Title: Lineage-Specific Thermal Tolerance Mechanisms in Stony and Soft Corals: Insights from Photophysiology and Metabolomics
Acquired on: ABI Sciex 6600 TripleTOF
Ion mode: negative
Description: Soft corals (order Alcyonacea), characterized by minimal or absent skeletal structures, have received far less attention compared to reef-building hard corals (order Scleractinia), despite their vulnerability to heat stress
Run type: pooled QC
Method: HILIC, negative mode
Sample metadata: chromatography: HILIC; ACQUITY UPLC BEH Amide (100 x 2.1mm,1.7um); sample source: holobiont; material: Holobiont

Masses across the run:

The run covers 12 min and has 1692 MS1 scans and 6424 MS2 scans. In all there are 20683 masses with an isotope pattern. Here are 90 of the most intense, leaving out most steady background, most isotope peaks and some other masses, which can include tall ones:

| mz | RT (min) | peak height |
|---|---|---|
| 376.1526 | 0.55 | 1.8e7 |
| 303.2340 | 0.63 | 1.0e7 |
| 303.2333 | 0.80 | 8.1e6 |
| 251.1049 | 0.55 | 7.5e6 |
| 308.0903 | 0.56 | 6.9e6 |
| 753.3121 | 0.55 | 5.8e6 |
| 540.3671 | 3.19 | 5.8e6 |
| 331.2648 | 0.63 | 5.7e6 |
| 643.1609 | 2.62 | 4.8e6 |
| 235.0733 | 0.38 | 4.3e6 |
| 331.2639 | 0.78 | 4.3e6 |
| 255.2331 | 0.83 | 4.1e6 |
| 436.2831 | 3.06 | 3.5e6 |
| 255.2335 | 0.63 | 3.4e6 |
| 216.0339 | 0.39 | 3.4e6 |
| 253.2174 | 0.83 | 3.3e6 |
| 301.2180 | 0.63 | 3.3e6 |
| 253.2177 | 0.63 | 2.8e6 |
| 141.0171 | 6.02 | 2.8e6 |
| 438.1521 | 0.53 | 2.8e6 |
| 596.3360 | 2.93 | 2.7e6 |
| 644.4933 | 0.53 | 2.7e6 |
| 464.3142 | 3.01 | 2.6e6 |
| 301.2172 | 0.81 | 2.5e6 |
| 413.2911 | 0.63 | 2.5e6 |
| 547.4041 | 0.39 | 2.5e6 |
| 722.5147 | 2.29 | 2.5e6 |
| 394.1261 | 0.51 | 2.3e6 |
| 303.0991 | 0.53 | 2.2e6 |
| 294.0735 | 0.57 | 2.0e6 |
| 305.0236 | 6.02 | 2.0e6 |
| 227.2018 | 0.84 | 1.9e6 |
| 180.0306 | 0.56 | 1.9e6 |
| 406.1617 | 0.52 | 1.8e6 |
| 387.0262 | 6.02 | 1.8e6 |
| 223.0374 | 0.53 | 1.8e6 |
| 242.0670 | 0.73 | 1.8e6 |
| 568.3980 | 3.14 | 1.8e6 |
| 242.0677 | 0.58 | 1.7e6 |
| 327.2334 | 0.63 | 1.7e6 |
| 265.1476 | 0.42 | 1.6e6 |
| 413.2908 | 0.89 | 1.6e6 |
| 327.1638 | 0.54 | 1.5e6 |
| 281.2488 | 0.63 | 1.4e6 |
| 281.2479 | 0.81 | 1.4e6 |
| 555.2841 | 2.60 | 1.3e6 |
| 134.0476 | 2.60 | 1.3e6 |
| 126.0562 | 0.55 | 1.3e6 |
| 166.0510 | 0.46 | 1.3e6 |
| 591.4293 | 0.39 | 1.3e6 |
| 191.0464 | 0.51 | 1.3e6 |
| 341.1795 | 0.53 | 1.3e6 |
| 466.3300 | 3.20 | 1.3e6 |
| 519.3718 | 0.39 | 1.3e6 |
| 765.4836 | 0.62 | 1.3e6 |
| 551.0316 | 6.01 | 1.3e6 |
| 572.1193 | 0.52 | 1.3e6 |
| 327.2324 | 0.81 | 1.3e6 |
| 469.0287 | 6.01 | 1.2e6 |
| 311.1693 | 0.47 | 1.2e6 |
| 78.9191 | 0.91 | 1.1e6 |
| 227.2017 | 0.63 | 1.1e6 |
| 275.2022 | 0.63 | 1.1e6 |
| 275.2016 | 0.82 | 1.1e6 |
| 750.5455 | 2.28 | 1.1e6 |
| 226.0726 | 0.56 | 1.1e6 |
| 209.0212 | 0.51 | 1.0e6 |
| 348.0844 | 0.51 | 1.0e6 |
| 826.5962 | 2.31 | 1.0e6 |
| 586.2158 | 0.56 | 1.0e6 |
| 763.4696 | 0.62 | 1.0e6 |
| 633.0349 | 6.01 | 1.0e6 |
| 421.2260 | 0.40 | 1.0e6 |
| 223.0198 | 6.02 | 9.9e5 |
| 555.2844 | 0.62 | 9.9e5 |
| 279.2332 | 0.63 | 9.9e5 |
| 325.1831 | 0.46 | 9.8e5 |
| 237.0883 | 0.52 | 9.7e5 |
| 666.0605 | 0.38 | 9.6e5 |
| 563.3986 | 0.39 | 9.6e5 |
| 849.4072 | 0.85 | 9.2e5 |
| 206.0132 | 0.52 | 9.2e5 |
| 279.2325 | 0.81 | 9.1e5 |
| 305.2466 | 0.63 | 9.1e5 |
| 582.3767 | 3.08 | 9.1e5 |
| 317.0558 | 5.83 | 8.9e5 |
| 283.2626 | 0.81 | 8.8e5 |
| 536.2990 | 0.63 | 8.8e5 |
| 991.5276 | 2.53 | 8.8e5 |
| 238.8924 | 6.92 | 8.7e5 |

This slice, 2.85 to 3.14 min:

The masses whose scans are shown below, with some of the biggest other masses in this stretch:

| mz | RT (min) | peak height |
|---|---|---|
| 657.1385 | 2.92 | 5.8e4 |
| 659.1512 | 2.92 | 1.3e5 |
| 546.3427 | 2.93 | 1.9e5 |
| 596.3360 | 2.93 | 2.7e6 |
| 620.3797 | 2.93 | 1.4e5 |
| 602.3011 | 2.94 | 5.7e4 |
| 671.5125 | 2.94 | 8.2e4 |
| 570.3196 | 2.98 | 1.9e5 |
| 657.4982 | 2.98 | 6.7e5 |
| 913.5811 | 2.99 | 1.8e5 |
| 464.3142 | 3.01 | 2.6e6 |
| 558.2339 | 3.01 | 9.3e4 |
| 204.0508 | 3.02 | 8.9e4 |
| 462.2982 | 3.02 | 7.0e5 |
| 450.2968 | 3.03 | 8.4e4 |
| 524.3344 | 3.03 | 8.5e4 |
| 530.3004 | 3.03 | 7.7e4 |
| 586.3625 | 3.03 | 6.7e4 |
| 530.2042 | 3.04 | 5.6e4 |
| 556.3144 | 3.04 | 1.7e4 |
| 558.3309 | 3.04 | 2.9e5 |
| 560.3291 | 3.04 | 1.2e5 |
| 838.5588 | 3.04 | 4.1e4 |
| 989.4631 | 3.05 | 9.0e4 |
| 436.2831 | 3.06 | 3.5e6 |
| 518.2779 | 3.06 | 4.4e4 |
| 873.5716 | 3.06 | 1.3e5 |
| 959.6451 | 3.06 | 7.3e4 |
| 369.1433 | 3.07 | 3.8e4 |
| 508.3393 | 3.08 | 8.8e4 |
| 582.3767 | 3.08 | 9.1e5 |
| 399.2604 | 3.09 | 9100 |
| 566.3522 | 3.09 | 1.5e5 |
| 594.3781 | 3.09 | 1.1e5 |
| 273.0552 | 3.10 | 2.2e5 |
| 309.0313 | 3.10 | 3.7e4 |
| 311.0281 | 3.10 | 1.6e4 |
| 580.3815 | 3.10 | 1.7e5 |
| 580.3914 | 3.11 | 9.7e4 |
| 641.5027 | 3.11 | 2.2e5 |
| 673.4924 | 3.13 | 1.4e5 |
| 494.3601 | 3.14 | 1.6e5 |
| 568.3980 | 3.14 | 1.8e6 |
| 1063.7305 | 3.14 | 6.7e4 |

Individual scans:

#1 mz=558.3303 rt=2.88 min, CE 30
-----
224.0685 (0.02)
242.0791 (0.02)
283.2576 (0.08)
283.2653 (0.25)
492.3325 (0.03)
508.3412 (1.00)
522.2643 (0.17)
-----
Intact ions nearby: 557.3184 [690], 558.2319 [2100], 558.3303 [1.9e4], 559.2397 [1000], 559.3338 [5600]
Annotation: Tentative composition C26H54ClNO7P-.

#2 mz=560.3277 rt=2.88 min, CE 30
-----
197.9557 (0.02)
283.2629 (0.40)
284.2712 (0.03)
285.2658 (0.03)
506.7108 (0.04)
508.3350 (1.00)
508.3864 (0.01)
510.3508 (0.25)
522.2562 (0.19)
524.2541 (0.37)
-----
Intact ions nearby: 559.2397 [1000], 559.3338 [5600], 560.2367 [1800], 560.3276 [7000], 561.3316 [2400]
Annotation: Tentative composition C26H54ClNO7P-. What was isolated is the M+2 isotope of that ion.

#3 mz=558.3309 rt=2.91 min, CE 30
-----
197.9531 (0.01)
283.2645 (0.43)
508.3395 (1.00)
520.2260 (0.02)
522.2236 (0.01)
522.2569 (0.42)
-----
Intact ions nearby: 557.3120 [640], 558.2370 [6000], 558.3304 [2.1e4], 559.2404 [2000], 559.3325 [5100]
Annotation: Tentatively the lipid LPC 18:0 (C26H54NO7P, [M+Cl]-). (p = 0.66)

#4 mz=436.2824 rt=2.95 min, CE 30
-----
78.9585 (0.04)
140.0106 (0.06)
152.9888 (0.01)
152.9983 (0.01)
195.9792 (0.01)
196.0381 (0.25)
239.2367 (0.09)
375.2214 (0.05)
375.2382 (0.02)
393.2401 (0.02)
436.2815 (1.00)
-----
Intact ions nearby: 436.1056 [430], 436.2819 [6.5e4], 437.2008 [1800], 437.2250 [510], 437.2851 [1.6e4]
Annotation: Peaks explained: 239.2367 C16H31O-, 140.0106 C2H7NO4P-. Composition C21H43NO6P-; not identified further. (p = 1.00) Class: Glycerophospholipids.

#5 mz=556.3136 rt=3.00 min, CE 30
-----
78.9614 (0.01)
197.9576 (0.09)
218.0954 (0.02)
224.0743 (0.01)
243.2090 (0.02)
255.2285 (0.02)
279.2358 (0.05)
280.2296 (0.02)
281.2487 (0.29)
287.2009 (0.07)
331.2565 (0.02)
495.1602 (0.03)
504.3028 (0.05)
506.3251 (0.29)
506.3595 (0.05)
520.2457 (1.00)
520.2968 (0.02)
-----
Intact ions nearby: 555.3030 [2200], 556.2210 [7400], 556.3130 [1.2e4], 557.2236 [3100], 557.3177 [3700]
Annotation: Composition C26H52ClNO7P-; not identified further. A better scan would help confirm this. Much of the strong signal is not assigned to this ion.

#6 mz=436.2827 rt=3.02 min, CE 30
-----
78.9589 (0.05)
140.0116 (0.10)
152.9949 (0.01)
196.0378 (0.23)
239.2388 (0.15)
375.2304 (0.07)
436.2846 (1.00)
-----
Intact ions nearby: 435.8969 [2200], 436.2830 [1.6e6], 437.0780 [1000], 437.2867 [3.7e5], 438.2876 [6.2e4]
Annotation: Composition C21H43NO6P-; not identified further. (p = 1.00) Class: Glycerophospholipids.

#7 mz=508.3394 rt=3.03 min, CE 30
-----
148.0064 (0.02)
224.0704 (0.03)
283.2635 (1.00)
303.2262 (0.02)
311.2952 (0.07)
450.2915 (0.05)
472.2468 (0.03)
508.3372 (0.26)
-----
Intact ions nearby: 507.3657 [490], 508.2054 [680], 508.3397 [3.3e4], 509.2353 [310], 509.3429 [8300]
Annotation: Ion C25H51NO7P-, likely [M-H]- of C25H52NO7P; structure open. A better scan would help confirm this. (p = 0.92).
Ranked candidates for C25H52NO7P [M-H]-:
- CCCCCCCCCCCCCCCCCC(=O)OCC(O)COP(=O)(O)OCCN(C)C (43%)
- none of these (57%)

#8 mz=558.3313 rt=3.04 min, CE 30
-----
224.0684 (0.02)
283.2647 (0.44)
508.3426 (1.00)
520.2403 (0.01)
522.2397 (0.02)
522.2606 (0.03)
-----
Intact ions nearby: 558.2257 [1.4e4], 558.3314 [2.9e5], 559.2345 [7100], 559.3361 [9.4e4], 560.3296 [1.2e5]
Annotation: Composition C26H54ClNO7P-; not identified further.

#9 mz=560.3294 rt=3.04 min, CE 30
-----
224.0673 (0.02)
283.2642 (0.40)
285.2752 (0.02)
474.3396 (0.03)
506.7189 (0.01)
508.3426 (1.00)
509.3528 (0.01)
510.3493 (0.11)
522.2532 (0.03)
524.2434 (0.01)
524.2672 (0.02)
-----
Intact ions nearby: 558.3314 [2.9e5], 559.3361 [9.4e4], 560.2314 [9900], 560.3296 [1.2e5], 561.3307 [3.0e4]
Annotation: Composition C26H54ClNO7P-; not identified further. What was isolated is the M+2 isotope of that ion.

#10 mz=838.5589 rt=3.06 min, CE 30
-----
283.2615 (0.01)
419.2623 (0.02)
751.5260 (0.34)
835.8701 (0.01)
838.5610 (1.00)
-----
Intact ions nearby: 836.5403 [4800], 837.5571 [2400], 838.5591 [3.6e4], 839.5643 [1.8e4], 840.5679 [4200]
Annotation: Ion C46H81NO10P-, likely [M-H]- of C46H82NO10P; structure open. (p = 0.88)

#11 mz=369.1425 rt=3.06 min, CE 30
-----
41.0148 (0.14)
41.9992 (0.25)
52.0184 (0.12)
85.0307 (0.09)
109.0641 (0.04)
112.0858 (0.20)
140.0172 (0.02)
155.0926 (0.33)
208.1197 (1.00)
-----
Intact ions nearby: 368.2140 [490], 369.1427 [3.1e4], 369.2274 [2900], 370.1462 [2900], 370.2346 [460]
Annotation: Fragments with one fitting formula: 85.0307 C4H5O2-, 52.0184 C3H2N-. No confident formula. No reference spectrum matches.

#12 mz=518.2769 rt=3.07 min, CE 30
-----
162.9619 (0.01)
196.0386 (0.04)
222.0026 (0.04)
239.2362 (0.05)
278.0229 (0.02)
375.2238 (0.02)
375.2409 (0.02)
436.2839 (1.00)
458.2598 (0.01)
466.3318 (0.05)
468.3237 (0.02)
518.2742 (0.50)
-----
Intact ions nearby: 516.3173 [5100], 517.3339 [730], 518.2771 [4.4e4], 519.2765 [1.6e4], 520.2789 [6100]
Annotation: Formula candidates: C28H40NO8- 0.66. The first would be C28H41NO8 as [M-H]-. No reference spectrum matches.

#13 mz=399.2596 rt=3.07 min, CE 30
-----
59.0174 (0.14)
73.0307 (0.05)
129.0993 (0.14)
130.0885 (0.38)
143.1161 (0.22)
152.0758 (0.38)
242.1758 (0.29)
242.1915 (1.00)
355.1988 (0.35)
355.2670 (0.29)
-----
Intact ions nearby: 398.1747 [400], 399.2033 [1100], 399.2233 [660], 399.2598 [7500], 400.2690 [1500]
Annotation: Losses from the precursor: CO2 to 355.2670. Fragments with one fitting formula: 130.0885 C6H12NO2-, 73.0307 C3H5O2-. No confident formula. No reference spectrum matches.

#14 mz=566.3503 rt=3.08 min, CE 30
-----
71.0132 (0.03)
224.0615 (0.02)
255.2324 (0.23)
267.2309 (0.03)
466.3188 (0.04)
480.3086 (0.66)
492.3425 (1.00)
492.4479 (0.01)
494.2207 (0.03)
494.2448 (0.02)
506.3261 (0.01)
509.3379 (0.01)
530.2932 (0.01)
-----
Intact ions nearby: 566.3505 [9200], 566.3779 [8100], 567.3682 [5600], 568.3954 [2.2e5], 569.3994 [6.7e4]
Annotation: Formula candidates: C34H48NO6- 0.59; C31H52NO6S- 0.18; C27H53NO9P- 0.17. The first would be C34H49NO6 as [M-H]-. If C34H48NO6-: fragment formulas: 480.3086 C30H42NO4-, 466.3188 C26H44NO6-, 255.2324 C16H31O2-. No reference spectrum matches.

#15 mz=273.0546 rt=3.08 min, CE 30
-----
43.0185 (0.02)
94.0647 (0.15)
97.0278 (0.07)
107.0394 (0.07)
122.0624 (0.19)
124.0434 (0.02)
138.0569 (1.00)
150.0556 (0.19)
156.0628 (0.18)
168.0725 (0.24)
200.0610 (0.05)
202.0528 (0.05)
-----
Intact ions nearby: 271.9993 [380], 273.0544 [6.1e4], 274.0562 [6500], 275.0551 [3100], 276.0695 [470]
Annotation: Formula candidates: C10H13N2O5S- 0.87. The first would be C10H14N2O5S as [M-H]-. If C10H13N2O5S-: peaks explained: 150.0556 C8H8NO2-, 138.0569 C7H8NO2-, 122.0624 C7H8NO-, 94.0647 C6H8N-. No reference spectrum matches.

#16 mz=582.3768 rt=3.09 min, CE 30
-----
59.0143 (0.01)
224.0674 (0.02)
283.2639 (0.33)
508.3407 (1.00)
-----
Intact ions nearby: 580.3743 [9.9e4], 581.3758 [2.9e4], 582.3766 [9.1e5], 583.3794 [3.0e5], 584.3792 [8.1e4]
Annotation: Peaks explained: 508.3407 C25H51NO7P-, 283.2639 C18H35O2-. Probably LPC 18:0, C26H54NO7P, as [M+CH3COO]-. (p = 0.80)

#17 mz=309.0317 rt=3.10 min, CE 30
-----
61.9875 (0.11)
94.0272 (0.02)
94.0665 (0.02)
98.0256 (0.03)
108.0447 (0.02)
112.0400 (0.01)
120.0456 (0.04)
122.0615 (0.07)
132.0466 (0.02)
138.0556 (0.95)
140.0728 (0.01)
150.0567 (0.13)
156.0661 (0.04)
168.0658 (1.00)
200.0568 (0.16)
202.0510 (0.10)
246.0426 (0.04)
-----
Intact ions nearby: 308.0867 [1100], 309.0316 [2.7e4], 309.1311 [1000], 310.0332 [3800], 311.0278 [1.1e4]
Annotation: Formula candidates: C8H13N4O5S2- 0.11. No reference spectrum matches.

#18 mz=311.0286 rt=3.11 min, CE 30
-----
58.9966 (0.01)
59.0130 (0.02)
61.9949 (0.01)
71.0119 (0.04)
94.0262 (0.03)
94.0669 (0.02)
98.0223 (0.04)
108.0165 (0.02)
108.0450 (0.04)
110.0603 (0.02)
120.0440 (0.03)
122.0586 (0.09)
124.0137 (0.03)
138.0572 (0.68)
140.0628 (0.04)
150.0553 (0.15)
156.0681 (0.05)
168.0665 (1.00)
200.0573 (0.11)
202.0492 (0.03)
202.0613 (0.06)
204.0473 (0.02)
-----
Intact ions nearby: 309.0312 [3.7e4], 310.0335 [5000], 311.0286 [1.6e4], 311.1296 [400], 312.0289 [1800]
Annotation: Formula candidates: C11H11N4O3S2- 0.16. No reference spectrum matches.

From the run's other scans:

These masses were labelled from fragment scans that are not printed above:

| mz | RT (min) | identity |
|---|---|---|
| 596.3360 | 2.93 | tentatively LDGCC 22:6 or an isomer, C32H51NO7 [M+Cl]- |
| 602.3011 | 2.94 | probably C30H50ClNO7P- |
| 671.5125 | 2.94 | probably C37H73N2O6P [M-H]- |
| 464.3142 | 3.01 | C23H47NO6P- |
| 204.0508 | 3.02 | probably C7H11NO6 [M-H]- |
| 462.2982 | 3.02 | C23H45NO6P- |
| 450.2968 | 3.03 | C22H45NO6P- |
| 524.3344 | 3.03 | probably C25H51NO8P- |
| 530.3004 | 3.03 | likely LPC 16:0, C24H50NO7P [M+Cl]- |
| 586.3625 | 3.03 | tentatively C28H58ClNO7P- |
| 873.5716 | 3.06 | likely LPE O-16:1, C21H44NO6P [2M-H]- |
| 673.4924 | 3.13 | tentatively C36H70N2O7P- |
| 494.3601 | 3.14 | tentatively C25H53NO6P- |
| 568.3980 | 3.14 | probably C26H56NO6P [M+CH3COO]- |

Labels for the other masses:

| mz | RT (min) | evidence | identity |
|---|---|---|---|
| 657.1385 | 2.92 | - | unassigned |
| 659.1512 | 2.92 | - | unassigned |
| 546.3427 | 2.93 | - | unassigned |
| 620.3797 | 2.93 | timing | probably [M+CH3COO]- of the molecule that gives 596.3360 (tentatively LDGCC 22:6 or an isomer) |
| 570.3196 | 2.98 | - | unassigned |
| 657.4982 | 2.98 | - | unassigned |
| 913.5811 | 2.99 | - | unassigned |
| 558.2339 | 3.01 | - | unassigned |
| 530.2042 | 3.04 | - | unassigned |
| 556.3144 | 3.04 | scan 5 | probably C26H52ClNO7P- (the spectrum may be mixed) |
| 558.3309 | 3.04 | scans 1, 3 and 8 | tentatively LPC 18:0, C26H54NO7P [M+Cl]- |
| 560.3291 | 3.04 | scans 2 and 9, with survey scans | probably an isotope peak of 558.3309 |
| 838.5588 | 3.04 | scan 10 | probably C46H82NO10P [M-H]- |
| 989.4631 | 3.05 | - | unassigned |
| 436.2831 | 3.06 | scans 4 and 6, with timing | probably [M-H]- of the molecule that gives 873.5716 (likely LPE O-16:1) |
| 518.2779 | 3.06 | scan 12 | unassigned |
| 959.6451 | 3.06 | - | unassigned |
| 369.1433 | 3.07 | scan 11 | unassigned |
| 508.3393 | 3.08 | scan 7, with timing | C25H51NO7P-, probably an in-source fragment of the molecule that gives 582.3767 (likely LPC 18:0) |
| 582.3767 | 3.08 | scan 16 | likely LPC 18:0, C26H54NO7P [M+CH3COO]- |
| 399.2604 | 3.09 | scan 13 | unassigned |
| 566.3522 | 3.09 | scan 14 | unassigned |
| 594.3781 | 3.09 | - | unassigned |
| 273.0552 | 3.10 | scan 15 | unassigned |
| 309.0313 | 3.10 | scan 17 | unassigned |
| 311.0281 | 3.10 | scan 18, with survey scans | probably an isotope peak of 309.0313 |
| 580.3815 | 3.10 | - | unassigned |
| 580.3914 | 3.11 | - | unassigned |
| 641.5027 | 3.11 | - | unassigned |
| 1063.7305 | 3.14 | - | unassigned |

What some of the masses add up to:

- At 2.93 min, 2 masses probably come from one molecule, tentatively LDGCC 22:6 or an isomer (C32H51NO7): 596.3360 [M+Cl]- and 620.3797 [M+CH3COO]-.
- At 3.06 min, 2 masses probably come from one molecule, likely LPE O-16:1 (C21H44NO6P): 873.5716 [2M-H]- and 436.2831 [M-H]-.
- At 3.08 min, 2 masses probably come from one molecule, likely LPC 18:0 (C26H54NO7P): 582.3767 [M+CH3COO]- and 508.3393 fragment.